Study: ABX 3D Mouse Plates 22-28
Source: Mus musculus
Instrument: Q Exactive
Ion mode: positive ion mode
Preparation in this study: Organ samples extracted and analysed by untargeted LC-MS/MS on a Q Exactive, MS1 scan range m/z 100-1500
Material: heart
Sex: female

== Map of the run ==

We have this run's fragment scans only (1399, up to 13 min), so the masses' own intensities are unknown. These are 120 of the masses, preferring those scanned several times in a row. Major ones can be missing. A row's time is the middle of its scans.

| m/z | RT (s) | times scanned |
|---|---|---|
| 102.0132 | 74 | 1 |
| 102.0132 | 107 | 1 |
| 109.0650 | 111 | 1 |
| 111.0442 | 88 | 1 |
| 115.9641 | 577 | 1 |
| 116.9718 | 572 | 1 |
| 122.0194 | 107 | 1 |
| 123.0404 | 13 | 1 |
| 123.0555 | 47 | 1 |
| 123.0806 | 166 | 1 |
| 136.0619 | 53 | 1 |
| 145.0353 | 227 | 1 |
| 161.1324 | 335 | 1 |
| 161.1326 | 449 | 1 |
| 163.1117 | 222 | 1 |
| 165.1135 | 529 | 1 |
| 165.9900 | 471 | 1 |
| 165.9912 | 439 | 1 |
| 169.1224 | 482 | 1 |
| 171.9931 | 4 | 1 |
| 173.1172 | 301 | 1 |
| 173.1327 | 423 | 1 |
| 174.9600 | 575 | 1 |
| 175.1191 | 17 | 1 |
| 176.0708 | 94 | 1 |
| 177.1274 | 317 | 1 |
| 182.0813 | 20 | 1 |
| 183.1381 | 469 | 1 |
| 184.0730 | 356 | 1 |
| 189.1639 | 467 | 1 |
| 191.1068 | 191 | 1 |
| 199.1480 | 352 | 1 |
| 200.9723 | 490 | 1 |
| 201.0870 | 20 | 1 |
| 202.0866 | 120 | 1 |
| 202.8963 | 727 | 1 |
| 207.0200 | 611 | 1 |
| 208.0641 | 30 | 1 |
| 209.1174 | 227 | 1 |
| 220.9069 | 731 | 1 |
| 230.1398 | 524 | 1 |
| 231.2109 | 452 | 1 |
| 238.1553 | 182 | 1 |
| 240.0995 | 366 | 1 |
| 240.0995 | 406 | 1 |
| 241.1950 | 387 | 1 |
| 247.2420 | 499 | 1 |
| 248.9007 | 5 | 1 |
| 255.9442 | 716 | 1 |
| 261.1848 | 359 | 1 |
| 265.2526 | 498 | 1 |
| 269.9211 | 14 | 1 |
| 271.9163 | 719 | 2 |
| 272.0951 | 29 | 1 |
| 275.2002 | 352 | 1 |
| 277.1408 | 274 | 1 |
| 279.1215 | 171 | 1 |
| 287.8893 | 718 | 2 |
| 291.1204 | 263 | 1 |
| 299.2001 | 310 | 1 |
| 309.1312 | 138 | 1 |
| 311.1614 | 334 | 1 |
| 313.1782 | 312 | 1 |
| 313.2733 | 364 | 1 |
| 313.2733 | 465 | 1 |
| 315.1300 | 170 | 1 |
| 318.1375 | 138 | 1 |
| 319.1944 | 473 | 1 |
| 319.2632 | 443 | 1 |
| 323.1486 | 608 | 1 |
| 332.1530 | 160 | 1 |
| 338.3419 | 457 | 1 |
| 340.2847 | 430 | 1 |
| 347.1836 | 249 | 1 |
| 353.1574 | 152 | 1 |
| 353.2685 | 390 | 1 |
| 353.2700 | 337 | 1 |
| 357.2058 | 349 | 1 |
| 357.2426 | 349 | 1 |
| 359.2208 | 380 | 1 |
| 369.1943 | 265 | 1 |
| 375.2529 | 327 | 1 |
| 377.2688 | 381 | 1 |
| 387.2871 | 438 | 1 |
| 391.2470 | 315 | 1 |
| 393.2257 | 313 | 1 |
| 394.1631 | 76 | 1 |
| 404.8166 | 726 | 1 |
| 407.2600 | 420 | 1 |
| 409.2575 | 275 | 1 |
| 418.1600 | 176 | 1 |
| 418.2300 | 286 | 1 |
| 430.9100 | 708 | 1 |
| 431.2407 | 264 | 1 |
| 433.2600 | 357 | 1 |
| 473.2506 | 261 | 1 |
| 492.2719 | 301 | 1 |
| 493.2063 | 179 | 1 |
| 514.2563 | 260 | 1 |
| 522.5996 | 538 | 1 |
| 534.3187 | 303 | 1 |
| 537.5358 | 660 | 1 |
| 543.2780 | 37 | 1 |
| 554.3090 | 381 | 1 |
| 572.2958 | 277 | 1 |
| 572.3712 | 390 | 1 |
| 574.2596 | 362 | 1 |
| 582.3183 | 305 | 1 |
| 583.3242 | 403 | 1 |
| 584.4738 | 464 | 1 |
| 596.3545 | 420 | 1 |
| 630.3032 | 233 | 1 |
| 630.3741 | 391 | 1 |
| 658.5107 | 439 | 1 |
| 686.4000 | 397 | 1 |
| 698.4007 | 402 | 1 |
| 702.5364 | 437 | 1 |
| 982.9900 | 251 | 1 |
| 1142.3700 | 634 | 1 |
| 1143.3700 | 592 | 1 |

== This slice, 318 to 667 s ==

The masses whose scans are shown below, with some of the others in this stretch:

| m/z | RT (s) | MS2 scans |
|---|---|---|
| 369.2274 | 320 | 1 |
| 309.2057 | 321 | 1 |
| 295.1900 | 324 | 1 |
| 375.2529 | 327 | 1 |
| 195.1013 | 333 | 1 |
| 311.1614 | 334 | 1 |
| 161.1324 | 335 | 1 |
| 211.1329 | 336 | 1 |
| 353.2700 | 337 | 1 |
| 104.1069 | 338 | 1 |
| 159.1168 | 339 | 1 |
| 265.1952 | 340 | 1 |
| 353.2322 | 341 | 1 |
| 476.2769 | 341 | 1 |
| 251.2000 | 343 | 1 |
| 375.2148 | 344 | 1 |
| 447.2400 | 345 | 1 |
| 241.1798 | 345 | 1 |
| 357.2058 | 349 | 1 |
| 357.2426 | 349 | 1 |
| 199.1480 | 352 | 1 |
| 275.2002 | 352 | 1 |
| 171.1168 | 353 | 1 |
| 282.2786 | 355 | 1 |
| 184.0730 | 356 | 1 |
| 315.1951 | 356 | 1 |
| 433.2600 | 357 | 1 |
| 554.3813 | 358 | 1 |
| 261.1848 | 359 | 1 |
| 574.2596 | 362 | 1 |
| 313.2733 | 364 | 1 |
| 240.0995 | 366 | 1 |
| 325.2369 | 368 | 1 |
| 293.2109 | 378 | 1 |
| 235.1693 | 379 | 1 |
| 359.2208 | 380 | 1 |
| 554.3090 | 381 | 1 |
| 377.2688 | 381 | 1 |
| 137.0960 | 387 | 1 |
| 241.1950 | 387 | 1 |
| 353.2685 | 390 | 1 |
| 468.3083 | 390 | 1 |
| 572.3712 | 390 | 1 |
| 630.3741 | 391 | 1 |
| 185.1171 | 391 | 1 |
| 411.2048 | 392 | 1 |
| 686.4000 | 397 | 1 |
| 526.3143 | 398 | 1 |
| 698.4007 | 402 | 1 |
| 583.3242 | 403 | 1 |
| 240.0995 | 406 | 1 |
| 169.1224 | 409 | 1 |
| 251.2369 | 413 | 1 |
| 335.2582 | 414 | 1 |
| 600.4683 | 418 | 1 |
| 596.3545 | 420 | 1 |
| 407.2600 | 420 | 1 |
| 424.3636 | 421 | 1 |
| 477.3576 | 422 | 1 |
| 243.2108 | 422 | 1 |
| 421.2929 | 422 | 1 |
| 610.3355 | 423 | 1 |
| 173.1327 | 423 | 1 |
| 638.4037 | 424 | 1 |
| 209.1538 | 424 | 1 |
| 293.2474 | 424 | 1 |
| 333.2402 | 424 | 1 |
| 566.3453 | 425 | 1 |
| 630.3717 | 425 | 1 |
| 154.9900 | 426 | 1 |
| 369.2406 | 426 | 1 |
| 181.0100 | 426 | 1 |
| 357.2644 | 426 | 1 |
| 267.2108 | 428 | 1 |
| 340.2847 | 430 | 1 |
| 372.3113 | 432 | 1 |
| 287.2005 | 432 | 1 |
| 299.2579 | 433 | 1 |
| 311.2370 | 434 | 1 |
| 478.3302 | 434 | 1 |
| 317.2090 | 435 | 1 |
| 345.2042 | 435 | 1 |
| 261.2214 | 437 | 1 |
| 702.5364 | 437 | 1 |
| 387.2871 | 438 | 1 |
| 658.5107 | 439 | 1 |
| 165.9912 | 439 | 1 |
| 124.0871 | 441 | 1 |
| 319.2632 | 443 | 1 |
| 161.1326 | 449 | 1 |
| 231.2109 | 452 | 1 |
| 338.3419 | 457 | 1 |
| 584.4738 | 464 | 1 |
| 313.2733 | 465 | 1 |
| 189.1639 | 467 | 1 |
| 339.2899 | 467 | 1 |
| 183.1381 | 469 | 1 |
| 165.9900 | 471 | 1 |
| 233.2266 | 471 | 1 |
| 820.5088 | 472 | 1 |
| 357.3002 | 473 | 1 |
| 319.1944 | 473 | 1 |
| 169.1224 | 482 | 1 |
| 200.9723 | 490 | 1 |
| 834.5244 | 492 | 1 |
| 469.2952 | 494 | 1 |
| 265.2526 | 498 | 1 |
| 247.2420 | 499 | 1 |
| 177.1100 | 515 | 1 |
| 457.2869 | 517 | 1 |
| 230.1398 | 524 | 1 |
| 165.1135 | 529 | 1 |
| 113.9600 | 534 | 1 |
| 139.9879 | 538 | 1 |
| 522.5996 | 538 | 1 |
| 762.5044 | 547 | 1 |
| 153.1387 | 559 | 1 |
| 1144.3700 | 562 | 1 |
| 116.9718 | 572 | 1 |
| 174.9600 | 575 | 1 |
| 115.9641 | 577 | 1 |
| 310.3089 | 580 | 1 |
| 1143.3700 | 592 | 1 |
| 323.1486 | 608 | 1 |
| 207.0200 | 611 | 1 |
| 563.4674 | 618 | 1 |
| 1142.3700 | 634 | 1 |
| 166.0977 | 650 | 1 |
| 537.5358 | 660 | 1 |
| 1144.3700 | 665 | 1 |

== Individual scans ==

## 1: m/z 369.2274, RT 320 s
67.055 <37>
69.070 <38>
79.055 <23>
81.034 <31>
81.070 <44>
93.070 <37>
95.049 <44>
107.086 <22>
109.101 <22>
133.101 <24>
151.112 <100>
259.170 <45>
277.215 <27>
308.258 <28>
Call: C20H33O6+; most likely C20H32O6 as [M+H]+. No structure assigned. Estimated probability 0.77.
Peaks:
  277.215: C18H29O2+
  259.170: C17H23O2+
  151.112: C10H15O+
  133.101: C10H13+
  109.101: C8H13+
  107.086: C8H11+
  95.049: C6H7O+
  93.070: C7H9+
  81.070: C6H9+
  81.034: C5H5O+
  79.055: C6H7+
  69.070: C5H9+
  67.055: C5H7+

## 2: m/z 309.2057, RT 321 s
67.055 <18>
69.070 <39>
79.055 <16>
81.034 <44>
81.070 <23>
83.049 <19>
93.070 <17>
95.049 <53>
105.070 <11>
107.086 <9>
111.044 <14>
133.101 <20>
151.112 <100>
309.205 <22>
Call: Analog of FA 18:3;O; mass difference +13.9793, +O -H2. 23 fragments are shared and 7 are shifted. Likely C18H28O4, observed as [M+H]+. The formula is firmer than the structure.
Peaks:
  309.205: C18H29O4+ (precursor)
  151.112: C10H15O+
  133.101: C10H13+
  111.044: C6H7O2+
  107.086: C8H11+
  105.070: C8H9+
  95.049: C6H7O+
  93.070: C7H9+
  83.049: C5H7O+
  81.070: C6H9+
  81.034: C5H5O+
  79.055: C6H7+
  69.070: C5H9+
  67.055: C5H7+

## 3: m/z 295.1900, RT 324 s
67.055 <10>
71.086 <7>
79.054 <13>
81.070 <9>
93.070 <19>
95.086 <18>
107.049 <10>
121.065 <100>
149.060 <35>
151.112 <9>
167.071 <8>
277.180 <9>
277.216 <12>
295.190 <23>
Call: Ion formula C17H27O4+; adduct and structure open. Estimated probability 0.94.
Peaks:
  295.190: C17H27O4+ (precursor)
  277.180: C17H25O3+
  167.071: C9H11O3+
  151.112: C10H15O+
  149.060: C9H9O2+
  121.065: C8H9O+
  107.049: C7H7O+
  95.086: C7H11+
  93.070: C7H9+
  81.070: C6H9+
  79.054: C6H7+
  71.086: C5H11+
  67.055: C5H7+

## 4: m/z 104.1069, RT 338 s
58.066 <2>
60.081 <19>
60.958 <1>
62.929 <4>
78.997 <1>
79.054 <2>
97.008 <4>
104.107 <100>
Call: Ion formula C5H14NO+; adduct and structure open. Estimated probability 1.00. Likely class: Organonitrogen compounds. May be an in-source fragment.
Peaks:
  104.107: C5H14NO+ (precursor)
  60.081: C3H10N+
  58.066: C3H8N+

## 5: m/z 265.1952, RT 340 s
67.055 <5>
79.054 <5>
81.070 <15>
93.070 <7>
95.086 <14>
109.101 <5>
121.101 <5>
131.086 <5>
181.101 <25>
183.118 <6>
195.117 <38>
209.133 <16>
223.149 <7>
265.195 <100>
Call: Ion formula C20H25+; adduct and structure open. Estimated probability 1.00.
Peaks:
  265.195: C20H25+ (precursor)
  223.149: C17H19+
  209.133: C16H17+
  195.117: C15H15+
  183.118: C14H15+
  181.101: C14H13+
  131.086: C10H11+
  121.101: C9H13+
  109.101: C8H13+
  95.086: C7H11+
  93.070: C7H9+
  81.070: C6H9+
  79.054: C6H7+
  67.055: C5H7+

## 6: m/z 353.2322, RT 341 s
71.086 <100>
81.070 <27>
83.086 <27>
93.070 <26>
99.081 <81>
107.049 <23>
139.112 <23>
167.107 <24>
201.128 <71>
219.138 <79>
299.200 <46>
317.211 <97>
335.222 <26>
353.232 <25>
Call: [M+H]+ of C20H32O5; best candidate, uncertain: 15-keto Prostaglandin E1, CCCCCC(=O)C=CC1C(O)CC(=O)C1CCCCCCC(=O)O. Estimated probability 0.63.
Peaks:
  353.232: C20H33O5+ (precursor)
  335.222: C20H31O4+
  317.211: C20H29O3+
  299.200: C20H27O2+
  219.138: C14H19O2+
  167.107: C10H15O2+
  139.112: C9H15O+
  107.049: C7H7O+
  99.081: C6H11O+
  93.070: C7H9+
  83.086: C6H11+
  81.070: C6H9+
  71.086: C5H11+
Structure candidates for C20H32O5 [M+H]+, most likely first:
  15-keto Prostaglandin E1, CCCCCC(=O)C=CC1C(O)CC(=O)C1CCCCCCC(=O)O 63%
  none of these 37%

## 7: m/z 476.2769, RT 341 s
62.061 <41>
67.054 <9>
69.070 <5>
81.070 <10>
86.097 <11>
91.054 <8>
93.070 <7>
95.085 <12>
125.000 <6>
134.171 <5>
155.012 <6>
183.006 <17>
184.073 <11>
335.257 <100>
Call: Ion formula C23H43NO7P+; adduct and structure open. Estimated probability 1.00. Likely class: Glycerophospholipids.
Peaks:
  335.257: C21H35O3+
  184.073: C5H15NO4P+
  183.006: C4H8O6P+
  125.000: C2H6O4P+
  95.085: C7H11+
  93.070: C7H9+
  91.054: C7H7+
  86.097: C5H12N+
  81.070: C6H9+
  69.070: C5H9+
  67.054: C5H7+
  62.061: C2H8NO+

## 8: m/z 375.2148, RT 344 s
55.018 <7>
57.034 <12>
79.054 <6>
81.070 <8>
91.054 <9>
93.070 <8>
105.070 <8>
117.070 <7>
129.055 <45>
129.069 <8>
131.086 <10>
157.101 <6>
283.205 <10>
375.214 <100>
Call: Comes out with scan 6, and together they fit one molecule, C20H32O5, as [M+H]+ there and [M+Na]+ here. That would make the ion C20H32NaO5+.
Peaks:
  375.214: C20H32NaO5+ (precursor)
  283.205: C20H27O+
  157.101: C12H13+
  131.086: C10H11+
  129.069: C10H9+
  129.055: C6H9O3+
  117.070: C9H9+
  105.070: C8H9+
  93.070: C7H9+
  91.054: C7H7+
  81.070: C6H9+
  79.054: C6H7+
  57.034: C3H5O+
  55.018: C3H3O+
Structure candidates for C20H32O5 [M+Na]+, most likely first:
  Thromboxane A2, CCCCCC(O)C=CC1OC2CC(O2)C1CC=CCCCC(=O)O 16%
  none of these 84%

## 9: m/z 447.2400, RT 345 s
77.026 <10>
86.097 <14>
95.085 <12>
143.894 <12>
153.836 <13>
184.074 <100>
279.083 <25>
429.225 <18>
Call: Low-mass fragments fit 95.085 C7H11+, 86.097 C5H12N+. No formula scored well. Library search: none.

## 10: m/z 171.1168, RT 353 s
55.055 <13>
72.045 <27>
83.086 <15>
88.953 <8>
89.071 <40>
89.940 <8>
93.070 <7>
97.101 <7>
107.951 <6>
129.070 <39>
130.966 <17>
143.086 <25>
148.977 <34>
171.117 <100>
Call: Ion formula probably C13H15+. May be an in-source fragment.

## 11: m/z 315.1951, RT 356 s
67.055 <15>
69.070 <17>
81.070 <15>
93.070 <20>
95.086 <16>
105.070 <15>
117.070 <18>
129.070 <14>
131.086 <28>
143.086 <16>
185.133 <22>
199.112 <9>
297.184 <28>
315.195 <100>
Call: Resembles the [M+H-H2O]+ spectrum of PGB1 (CCCCCC(O)C=CC1=C(CCCCCCC(=O)O)C(=O)CC1, m/z 319.2268); the precursor differs by -H4. (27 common, 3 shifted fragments) That gives C20H27O3+. The scaffold is a hypothesis.
Peaks:
  315.195: C20H27O3+ (precursor)
  297.184: C20H25O2+
  199.112: C14H15O+
  185.133: C14H17+
  143.086: C11H11+
  131.086: C10H11+
  129.070: C10H9+
  117.070: C9H9+
  105.070: C8H9+
  95.086: C7H11+
  93.070: C7H9+
  81.070: C6H9+
  69.070: C5H9+
  67.055: C5H7+

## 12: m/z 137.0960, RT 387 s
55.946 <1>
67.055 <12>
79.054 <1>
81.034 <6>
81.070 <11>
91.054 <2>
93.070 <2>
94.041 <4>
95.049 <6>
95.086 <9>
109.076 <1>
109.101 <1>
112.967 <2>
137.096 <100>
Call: Ion formula C9H13O+; adduct and structure open. A better scan would help confirm this. Estimated probability 0.98.
Peaks:
  137.096: C9H13O+ (precursor)
  109.101: C8H13+
  95.086: C7H11+
  95.049: C6H7O+
  94.041: C6H6O+•
  93.070: C7H9+
  91.054: C7H7+
  81.070: C6H9+
  81.034: C5H5O+
  79.054: C6H7+
  67.055: C5H7+

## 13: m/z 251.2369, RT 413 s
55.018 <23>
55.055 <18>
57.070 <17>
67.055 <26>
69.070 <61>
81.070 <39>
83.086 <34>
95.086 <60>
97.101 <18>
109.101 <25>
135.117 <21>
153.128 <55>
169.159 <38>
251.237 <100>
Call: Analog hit: FA 18:1 | [M+H-H2O]+ | delta -14.0157 | -CH2. 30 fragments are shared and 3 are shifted. Ion formula C17H31O+. Treat the relationship as a lead only.
Peaks:
  251.237: C17H31O+ (precursor)
  153.128: C10H17O+
  135.117: C10H15+
  109.101: C8H13+
  97.101: C7H13+
  95.086: C7H11+
  83.086: C6H11+
  81.070: C6H9+
  69.070: C5H9+
  67.055: C5H7+
  57.070: C4H9+
  55.055: C4H7+

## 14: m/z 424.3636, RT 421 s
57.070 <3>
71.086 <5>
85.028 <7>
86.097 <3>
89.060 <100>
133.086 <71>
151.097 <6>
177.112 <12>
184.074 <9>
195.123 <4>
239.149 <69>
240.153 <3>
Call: Likely Laureth-5, CCCCCCCCCCCCOCCOCCOCCOCCOCCO or a close isomer (C22H46O6, [M+NH4]+). Estimated probability 0.78. Likely class: Organooxygen compounds.
Peaks:
  239.149: C10H23O6+
  195.123: C8H19O5+
  151.097: C6H15O4+
  85.028: C4H5O2+
  71.086: C5H11+
Structure candidates for C22H46O6 [M+NH4]+, most likely first:
  Laureth-5, CCCCCCCCCCCCOCCOCCOCCOCCOCCO 49%
  CCCCCCCCCCC(C)OCCOCCOCCOCCOCCO 17%
  CCCCCCCCCC(CC)OCCOCCOCCOCCOCCO 9%
  CCCCCCCC(CCCC)OCCOCCOCCOCCOCCO 4%
  none of these 21%

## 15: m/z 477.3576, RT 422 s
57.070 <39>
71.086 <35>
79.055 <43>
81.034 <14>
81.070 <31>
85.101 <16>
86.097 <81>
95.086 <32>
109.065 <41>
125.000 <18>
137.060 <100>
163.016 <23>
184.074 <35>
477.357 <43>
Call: Low-mass fragments fit 109.065 C7H9O+, 95.086 C7H11+, 86.097 C5H12N+, 85.101 C6H13+, 81.070 C6H9+, 81.034 C5H5O+, 79.055 C6H7+, 71.086 C5H11+, 57.070 C4H9+. No formula scored well. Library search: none.

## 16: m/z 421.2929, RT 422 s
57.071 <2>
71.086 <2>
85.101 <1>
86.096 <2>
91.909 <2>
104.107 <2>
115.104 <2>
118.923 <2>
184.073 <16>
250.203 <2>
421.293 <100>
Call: Low-mass fragments fit 104.107 C5H14NO+, 86.096 C5H12N+, 85.101 C6H13+, 71.086 C5H11+, 57.071 C4H9+. No formula scored well. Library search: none.

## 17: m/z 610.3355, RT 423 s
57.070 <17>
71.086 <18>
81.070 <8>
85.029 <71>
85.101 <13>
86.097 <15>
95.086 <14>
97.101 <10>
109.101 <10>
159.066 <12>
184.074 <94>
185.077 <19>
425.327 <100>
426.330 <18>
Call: Tentatively the lipid PS 22:1;O (C28H52NO11P, [M+H]+). Estimated probability 0.84.
Peaks:
  425.327: C25H45O5+
  184.074: C5H15NO4P+
  159.066: C7H11O4+
  109.101: C8H13+
  97.101: C7H13+
  95.086: C7H11+
  86.097: C5H12N+
  85.101: C6H13+
  85.029: C4H5O2+
  81.070: C6H9+
  71.086: C5H11+
  57.070: C4H9+

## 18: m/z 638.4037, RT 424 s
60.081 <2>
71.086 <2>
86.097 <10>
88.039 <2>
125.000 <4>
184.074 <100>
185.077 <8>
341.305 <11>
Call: Tentatively the lipid PC 23:1;O2 (C31H60NO10P, [M+H]+). Estimated probability 0.62.
Peaks:
  341.305: C21H41O3+
  184.074: C5H15NO4P+
  86.097: C5H12N+

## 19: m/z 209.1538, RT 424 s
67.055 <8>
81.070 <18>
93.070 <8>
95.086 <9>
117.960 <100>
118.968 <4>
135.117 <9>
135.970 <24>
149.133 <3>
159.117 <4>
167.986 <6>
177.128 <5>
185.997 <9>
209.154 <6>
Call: Ion formula probably C13H21O2+. Much of the strong signal is not assigned to this ion.

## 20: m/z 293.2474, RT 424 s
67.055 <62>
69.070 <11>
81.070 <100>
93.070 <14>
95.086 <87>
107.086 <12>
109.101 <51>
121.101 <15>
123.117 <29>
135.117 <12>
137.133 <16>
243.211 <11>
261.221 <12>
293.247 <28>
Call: Tentatively the lipid FA 18:3 methyl ester (C19H32O2, [M+H]+). Estimated probability 0.59.
Peaks:
  293.247: C19H33O2+ (precursor)
  261.221: C18H29O+
  243.211: C18H27+
  137.133: C10H17+
  135.117: C10H15+
  123.117: C9H15+
  121.101: C9H13+
  109.101: C8H13+
  107.086: C8H11+
  95.086: C7H11+
  93.070: C7H9+
  81.070: C6H9+
  69.070: C5H9+
  67.055: C5H7+

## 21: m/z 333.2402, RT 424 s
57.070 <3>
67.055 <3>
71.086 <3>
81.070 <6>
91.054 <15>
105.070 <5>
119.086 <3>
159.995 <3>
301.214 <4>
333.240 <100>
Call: Ion formula probably C19H34NaO3+. Another ion of the same compound would help confirm this. Estimated probability 0.83.
Peaks:
  333.240: C19H34NaO3+ (precursor)
  301.214: C18H30NaO2+
  119.086: C9H11+
  105.070: C8H9+
  91.054: C7H7+
  81.070: C6H9+
  71.086: C5H11+
  67.055: C5H7+
  57.070: C4H9+

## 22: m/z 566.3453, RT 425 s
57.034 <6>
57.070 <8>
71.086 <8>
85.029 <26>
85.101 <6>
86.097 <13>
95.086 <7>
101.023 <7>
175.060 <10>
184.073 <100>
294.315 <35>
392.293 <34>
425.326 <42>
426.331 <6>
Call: Ion formula probably C27H53NO9P+. Estimated probability 0.67.
Peaks:
  425.326: C25H45O5+
  392.293: C20H43NO4P+
  294.315: C20H40N+
  184.073: C5H15NO4P+
  175.060: C7H11O5+
  101.023: C4H5O3+
  95.086: C7H11+
  86.097: C5H12N+
  85.101: C6H13+
  85.029: C4H5O2+
  71.086: C5H11+
  57.070: C4H9+
  57.034: C3H5O+

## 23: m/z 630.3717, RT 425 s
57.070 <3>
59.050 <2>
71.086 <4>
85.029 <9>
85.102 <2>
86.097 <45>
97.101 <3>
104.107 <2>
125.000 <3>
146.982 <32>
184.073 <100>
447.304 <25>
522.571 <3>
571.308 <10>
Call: Ion formula probably C30H58NNaO9P+. Estimated probability 0.84. Likely class: Glycerophospholipids.
Peaks:
  447.304: C27H44O3P+
  146.982: C2H5NaO4P+
  86.097: C5H12N+
  85.029: C4H5O2+

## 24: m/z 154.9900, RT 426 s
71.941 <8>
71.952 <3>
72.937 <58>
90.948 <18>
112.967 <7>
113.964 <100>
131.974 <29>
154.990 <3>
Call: Likely inorganic or metal-containing ion. Estimated probability 0.80.

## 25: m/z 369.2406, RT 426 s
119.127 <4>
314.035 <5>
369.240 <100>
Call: Ion formula C22H34NaO3+; adduct and structure open. Another ion of the same compound would help confirm this.

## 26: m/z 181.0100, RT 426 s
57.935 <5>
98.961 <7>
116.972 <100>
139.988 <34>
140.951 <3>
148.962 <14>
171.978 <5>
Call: Likely inorganic or metal-containing ion. Estimated probability 0.80.

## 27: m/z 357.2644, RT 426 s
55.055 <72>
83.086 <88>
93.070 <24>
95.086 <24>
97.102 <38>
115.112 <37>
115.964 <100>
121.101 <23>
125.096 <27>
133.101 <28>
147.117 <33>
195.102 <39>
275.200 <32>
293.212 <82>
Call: Low-mass fragments fit 147.117 C11H15+, 133.101 C10H13+, 125.096 C8H13O+, 121.101 C9H13+, 115.112 C7H15O+, 97.102 C7H13+, 95.086 C7H11+, 93.070 C7H9+, 83.086 C6H11+, 55.055 C4H7+. No formula scored well. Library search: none.

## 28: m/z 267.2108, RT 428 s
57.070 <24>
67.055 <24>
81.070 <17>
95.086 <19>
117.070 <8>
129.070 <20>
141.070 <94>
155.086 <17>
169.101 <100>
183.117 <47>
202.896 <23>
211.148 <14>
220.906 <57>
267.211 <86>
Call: Ion formula probably C20H27+. Estimated probability 0.57.
Peaks:
  267.211: C20H27+ (precursor)
  211.148: C16H19+
  183.117: C14H15+
  169.101: C13H13+
  155.086: C12H11+
  141.070: C11H9+
  129.070: C10H9+
  117.070: C9H9+
  95.086: C7H11+
  81.070: C6H9+
  67.055: C5H7+
  57.070: C4H9+

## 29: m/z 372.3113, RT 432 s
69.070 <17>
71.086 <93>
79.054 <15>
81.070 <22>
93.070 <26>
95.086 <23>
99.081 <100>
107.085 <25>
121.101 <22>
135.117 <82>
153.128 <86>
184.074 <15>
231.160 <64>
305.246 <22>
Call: Ion formula probably C21H42NO4+. Another ion of the same compound would help confirm this. Estimated probability 0.76.
Peaks:
  231.160: C12H23O4+
  153.128: C10H17O+
  135.117: C10H15+
  121.101: C9H13+
  107.085: C8H11+
  99.081: C6H11O+
  95.086: C7H11+
  93.070: C7H9+
  81.070: C6H9+
  79.054: C6H7+
  71.086: C5H11+
  69.070: C5H9+

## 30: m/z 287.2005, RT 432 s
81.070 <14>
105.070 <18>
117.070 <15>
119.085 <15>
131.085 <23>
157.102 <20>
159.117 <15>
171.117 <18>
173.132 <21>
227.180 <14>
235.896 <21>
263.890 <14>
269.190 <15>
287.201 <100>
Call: Ion formula C19H27O2+; adduct and structure open. Estimated probability 1.00.
Peaks:
  287.201: C19H27O2+ (precursor)
  269.190: C19H25O+
  227.180: C17H23+
  173.132: C13H17+
  171.117: C13H15+
  159.117: C12H15+
  157.102: C12H13+
  131.085: C10H11+
  119.085: C9H11+
  117.070: C9H9+
  105.070: C8H9+
  81.070: C6H9+

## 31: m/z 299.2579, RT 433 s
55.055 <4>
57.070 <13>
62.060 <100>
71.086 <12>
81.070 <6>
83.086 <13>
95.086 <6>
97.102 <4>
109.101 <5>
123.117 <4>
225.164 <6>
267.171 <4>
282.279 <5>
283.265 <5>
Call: Ion formula probably C18H35O3+. May be an in-source fragment. Much of the strong signal is not assigned to this ion.

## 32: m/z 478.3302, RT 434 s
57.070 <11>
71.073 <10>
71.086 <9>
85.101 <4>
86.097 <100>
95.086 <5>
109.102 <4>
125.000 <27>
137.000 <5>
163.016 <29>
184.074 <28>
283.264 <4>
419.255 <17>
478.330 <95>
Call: Likely the lipid LPC 16:0 (C24H50NO7P, [M+H-H2O]+). Estimated probability 0.80.
Peaks:
  478.330: C24H49NO6P+ (precursor)
  419.255: C21H40O6P+
  184.074: C5H15NO4P+
  163.016: C5H8O4P+
  137.000: C3H6O4P+
  125.000: C2H6O4P+
  95.086: C7H11+
  86.097: C5H12N+
  85.101: C6H13+
  71.086: C5H11+
  57.070: C4H9+

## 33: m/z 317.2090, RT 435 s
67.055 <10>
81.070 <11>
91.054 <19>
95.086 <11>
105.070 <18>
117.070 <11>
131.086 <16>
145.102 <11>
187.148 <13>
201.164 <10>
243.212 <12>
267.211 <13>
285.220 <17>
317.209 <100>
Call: Low-mass fragments fit 117.070 C9H9+, 105.070 C8H9+, 95.086 C7H11+, 91.054 C7H7+, 81.070 C6H9+, 67.055 C5H7+. Possible markers: 91.054 (benzyl or tropylium). Formula candidates: C18H30NaO3+ 0.25. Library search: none.

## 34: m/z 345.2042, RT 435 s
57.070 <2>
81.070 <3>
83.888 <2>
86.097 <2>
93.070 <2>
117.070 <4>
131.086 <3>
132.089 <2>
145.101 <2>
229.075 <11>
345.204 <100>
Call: Low-mass fragments fit 145.101 C11H13+, 131.086 C10H11+, 117.070 C9H9+, 93.070 C7H9+, 86.097 C5H12N+, 81.070 C6H9+, 57.070 C4H9+. Possible markers: 86.097 (leucine or isoleucine immonium). No formula scored well. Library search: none.

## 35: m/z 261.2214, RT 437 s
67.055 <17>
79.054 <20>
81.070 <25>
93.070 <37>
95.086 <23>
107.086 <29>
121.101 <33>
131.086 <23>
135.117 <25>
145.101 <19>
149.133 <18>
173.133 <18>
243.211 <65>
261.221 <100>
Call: Tentatively the lipid FA 18:3 (C18H30O2, [M+H-H2O]+). Estimated probability 0.54.
Peaks:
  261.221: C18H29O+ (precursor)
  243.211: C18H27+
  173.133: C13H17+
  149.133: C11H17+
  145.101: C11H13+
  135.117: C10H15+
  131.086: C10H11+
  121.101: C9H13+
  107.086: C8H11+
  95.086: C7H11+
  93.070: C7H9+
  81.070: C6H9+
  79.054: C6H7+
  67.055: C5H7+

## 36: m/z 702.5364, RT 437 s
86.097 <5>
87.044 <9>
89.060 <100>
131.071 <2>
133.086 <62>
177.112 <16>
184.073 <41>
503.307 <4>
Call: Low-mass fragments fit 133.086 C6H13O3+, 89.060 C4H9O2+, 87.044 C4H7O2+. Possible markers: 133.086 (polyethylene glycol unit), 89.060 (polyethylene glycol unit). No formula scored well. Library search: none.

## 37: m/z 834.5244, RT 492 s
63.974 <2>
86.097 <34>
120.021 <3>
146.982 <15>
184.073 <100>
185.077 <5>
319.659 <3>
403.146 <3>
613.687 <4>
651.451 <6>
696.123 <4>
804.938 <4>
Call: Ion formula C44H78NNaO10P+; adduct and structure open. Estimated probability 0.93. Likely class: Glycerophospholipids. Another ion of the same compound would help confirm this.
Peaks:
  651.451: C39H65NaO4P+
  146.982: C2H5NaO4P+
  86.097: C5H12N+

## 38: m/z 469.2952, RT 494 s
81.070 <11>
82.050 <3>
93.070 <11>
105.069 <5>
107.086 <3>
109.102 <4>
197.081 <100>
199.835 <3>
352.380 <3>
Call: Ion formula probably C29H41O5+. Estimated probability 0.50.
Peaks:
  197.081: C10H13O4+
  105.069: C8H9+
  93.070: C7H9+
  81.070: C6H9+

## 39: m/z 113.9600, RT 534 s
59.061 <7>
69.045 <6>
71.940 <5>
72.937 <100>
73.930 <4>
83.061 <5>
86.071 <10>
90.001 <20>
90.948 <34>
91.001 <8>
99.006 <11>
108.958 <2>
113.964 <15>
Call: Likely inorganic or metal-containing ion. A better scan would help confirm this. Estimated probability 0.78.

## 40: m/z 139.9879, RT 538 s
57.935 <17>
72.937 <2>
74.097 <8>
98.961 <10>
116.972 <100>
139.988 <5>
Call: Likely inorganic or metal-containing ion. A better scan would help confirm this. Estimated probability 0.78.

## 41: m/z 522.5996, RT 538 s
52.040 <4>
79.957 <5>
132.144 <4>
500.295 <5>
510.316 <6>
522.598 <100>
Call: Ion formula probably C36H76N+. A better scan would help confirm this.

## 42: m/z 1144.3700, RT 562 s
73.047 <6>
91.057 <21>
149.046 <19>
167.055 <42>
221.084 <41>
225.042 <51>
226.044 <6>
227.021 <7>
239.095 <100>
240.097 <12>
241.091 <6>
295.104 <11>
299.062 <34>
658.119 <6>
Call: Likely siloxane background ion. Estimated probability 0.95.

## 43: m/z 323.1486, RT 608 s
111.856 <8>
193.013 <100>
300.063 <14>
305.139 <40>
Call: C17H23O6+; most likely C17H22O6 as [M+H]+. No structure assigned. Estimated probability 0.80. Likely class: Benzene and substituted derivatives.
Peaks:
  305.139: C17H21O5+
  193.013: C9H5O5+
Structure candidates for C17H22O6 [M+H]+, most likely first:
  4-octoxycarbonylphthalic acid, CCCCCCCCOC(=O)c1ccc(C(=O)O)c(C(=O)O)c1 5%
  4-(2-ethylhexoxycarbonyl)benzene-1,3-dicarboxylic acid, CCCCC(CC)COC(=O)c1ccc(C(=O)O)cc1C(=O)O 4%
  4-octoxycarbonylbenzene-1,3-dicarboxylic acid, CCCCCCCCOC(=O)c1ccc(C(=O)O)cc1C(=O)O 3%
  none of these 88%

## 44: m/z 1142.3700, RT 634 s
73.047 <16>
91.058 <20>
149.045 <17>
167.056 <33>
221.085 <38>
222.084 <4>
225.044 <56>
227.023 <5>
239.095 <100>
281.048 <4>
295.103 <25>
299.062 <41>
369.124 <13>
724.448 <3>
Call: Likely siloxane background ion. Estimated probability 0.95.

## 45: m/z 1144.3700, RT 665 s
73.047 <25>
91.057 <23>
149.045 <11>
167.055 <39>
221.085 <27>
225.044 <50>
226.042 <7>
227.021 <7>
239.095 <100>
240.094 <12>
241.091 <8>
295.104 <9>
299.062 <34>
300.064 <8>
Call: Likely siloxane background ion. Estimated probability 0.95.

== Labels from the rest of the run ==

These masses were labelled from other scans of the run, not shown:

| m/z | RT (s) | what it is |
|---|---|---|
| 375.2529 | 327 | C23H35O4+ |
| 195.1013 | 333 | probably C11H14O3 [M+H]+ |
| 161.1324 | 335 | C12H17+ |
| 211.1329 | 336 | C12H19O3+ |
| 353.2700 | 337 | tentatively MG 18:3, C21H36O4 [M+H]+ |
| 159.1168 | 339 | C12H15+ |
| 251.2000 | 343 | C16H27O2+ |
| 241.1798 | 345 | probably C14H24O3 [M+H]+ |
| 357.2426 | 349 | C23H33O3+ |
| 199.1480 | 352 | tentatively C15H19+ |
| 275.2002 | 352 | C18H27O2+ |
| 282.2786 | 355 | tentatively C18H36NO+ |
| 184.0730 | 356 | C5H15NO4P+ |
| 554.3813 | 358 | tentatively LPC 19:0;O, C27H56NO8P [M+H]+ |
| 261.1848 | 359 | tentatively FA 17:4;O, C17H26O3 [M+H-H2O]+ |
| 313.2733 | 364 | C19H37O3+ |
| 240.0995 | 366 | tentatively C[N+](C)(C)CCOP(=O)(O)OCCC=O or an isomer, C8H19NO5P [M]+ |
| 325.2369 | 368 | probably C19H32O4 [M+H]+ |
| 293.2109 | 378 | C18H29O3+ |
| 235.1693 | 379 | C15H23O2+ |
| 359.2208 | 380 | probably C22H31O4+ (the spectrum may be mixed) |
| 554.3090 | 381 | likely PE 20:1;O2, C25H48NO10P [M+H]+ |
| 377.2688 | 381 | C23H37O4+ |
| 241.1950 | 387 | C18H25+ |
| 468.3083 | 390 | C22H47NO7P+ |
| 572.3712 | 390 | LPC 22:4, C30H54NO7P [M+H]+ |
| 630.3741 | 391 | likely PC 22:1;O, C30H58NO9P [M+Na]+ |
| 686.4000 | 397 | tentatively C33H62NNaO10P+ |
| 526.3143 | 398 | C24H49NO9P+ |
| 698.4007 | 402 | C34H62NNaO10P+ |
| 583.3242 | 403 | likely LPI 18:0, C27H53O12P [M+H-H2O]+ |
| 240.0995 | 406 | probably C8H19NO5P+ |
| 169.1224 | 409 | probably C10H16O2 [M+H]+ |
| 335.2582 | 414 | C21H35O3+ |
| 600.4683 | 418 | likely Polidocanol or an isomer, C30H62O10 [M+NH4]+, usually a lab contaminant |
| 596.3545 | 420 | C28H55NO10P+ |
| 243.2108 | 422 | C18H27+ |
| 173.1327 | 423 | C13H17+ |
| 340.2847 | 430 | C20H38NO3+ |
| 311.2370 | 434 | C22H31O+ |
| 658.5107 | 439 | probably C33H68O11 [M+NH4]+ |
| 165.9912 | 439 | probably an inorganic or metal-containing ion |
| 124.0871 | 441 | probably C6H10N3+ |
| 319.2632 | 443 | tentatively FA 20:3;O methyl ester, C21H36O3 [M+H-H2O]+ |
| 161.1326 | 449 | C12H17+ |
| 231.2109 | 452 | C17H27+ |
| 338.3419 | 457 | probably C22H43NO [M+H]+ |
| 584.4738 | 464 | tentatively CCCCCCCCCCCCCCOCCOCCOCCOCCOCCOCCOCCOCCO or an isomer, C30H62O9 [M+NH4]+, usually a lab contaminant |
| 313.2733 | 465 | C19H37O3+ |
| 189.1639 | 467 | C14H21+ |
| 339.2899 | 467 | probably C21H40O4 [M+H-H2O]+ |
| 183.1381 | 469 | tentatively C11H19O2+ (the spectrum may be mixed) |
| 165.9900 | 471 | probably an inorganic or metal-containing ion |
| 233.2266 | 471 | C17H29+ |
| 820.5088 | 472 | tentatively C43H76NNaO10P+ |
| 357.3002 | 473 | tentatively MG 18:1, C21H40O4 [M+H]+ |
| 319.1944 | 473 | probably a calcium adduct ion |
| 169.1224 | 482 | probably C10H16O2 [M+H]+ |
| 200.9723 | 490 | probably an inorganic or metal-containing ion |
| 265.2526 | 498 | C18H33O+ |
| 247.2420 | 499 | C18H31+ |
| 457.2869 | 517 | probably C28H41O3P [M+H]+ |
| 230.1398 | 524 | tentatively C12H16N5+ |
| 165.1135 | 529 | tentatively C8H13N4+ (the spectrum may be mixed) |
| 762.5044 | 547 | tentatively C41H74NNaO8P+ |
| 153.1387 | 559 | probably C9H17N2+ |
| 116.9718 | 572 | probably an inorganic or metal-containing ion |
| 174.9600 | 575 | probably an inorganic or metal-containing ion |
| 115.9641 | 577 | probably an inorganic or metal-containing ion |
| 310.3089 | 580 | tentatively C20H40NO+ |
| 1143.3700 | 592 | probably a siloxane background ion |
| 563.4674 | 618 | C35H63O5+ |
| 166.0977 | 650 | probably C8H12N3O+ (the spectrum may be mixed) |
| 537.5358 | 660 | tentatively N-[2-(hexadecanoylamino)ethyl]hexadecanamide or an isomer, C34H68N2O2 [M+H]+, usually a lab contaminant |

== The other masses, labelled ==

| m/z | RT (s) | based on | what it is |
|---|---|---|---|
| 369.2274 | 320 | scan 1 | probably C20H32O6 [M+H]+ |
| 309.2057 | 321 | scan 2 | probably C18H28O4 [M+H]+ |
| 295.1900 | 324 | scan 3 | C17H27O4+ |
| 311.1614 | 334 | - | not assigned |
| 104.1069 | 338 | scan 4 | C5H14NO+ |
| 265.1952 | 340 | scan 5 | C20H25+ |
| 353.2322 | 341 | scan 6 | tentatively 15-keto Prostaglandin E1, C20H32O5 [M+H]+ |
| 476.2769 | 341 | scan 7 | C23H43NO7P+ |
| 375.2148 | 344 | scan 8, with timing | probably [M+Na]+ of the molecule that gives 353.2322 (tentatively 15-keto Prostaglandin E1) |
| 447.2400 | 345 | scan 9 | not assigned |
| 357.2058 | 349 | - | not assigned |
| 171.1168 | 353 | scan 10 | tentatively C13H15+ |
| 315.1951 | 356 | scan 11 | C20H27O3+ |
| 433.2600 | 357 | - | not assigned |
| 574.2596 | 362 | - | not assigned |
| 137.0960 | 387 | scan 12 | probably C9H13O+ |
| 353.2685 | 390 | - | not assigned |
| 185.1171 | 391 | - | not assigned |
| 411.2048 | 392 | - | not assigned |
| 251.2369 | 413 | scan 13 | C17H31O+ |
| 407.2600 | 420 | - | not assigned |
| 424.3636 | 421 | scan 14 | likely Laureth-5 or an isomer, C22H46O6 [M+NH4]+, usually a lab contaminant |
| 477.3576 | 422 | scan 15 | not assigned |
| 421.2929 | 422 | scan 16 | not assigned |
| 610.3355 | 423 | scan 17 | tentatively PS 22:1;O, C28H52NO11P [M+H]+ |
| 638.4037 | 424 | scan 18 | tentatively PC 23:1;O2, C31H60NO10P [M+H]+ |
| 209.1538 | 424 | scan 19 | tentatively C13H21O2+ (the spectrum may be mixed) |
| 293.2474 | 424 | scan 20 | tentatively FA 18:3 methyl ester, C19H32O2 [M+H]+ |
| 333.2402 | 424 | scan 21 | tentatively C19H34NaO3+ |
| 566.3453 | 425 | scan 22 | tentatively C27H53NO9P+ |
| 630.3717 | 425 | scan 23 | tentatively C30H58NNaO9P+ |
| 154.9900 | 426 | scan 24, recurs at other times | probably an inorganic or metal-containing ion (perhaps background, or a peak's tail) |
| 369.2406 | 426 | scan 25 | probably C22H34NaO3+ |
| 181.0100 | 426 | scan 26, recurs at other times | probably an inorganic or metal-containing ion (perhaps background, or a peak's tail) |
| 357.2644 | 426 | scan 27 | not assigned |
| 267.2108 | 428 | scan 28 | tentatively C20H27+ |
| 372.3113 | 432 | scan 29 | tentatively C21H42NO4+ |
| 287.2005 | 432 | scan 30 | C19H27O2+ |
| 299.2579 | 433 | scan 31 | tentatively C18H35O3+ (the spectrum may be mixed) |
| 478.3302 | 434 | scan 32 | likely LPC 16:0, C24H50NO7P [M+H-H2O]+ |
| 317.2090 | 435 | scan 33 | not assigned |
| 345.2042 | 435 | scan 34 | not assigned |
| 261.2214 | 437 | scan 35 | tentatively FA 18:3, C18H30O2 [M+H-H2O]+ |
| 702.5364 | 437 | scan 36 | not assigned |
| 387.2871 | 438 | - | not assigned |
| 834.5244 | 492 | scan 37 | probably C44H78NNaO10P+ |
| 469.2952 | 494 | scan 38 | tentatively C29H41O5+ |
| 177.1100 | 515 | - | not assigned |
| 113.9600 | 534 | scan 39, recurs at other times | probably an inorganic or metal-containing ion (perhaps background, or a peak's tail) |
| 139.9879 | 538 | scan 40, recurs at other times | probably an inorganic or metal-containing ion (perhaps background, or a peak's tail) |
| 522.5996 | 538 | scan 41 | tentatively C36H76N+ |
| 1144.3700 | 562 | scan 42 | probably a siloxane background ion |
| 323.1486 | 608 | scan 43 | probably C17H22O6 [M+H]+ |
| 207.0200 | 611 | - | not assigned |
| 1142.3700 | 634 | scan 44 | probably a siloxane background ion |
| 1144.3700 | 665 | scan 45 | probably a siloxane background ion |

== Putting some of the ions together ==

- At 341 s, 2 masses probably come from one molecule, tentatively 15-keto Prostaglandin E1 (C20H32O5): 353.2322 [M+H]+ and 375.2148 [M+Na]+.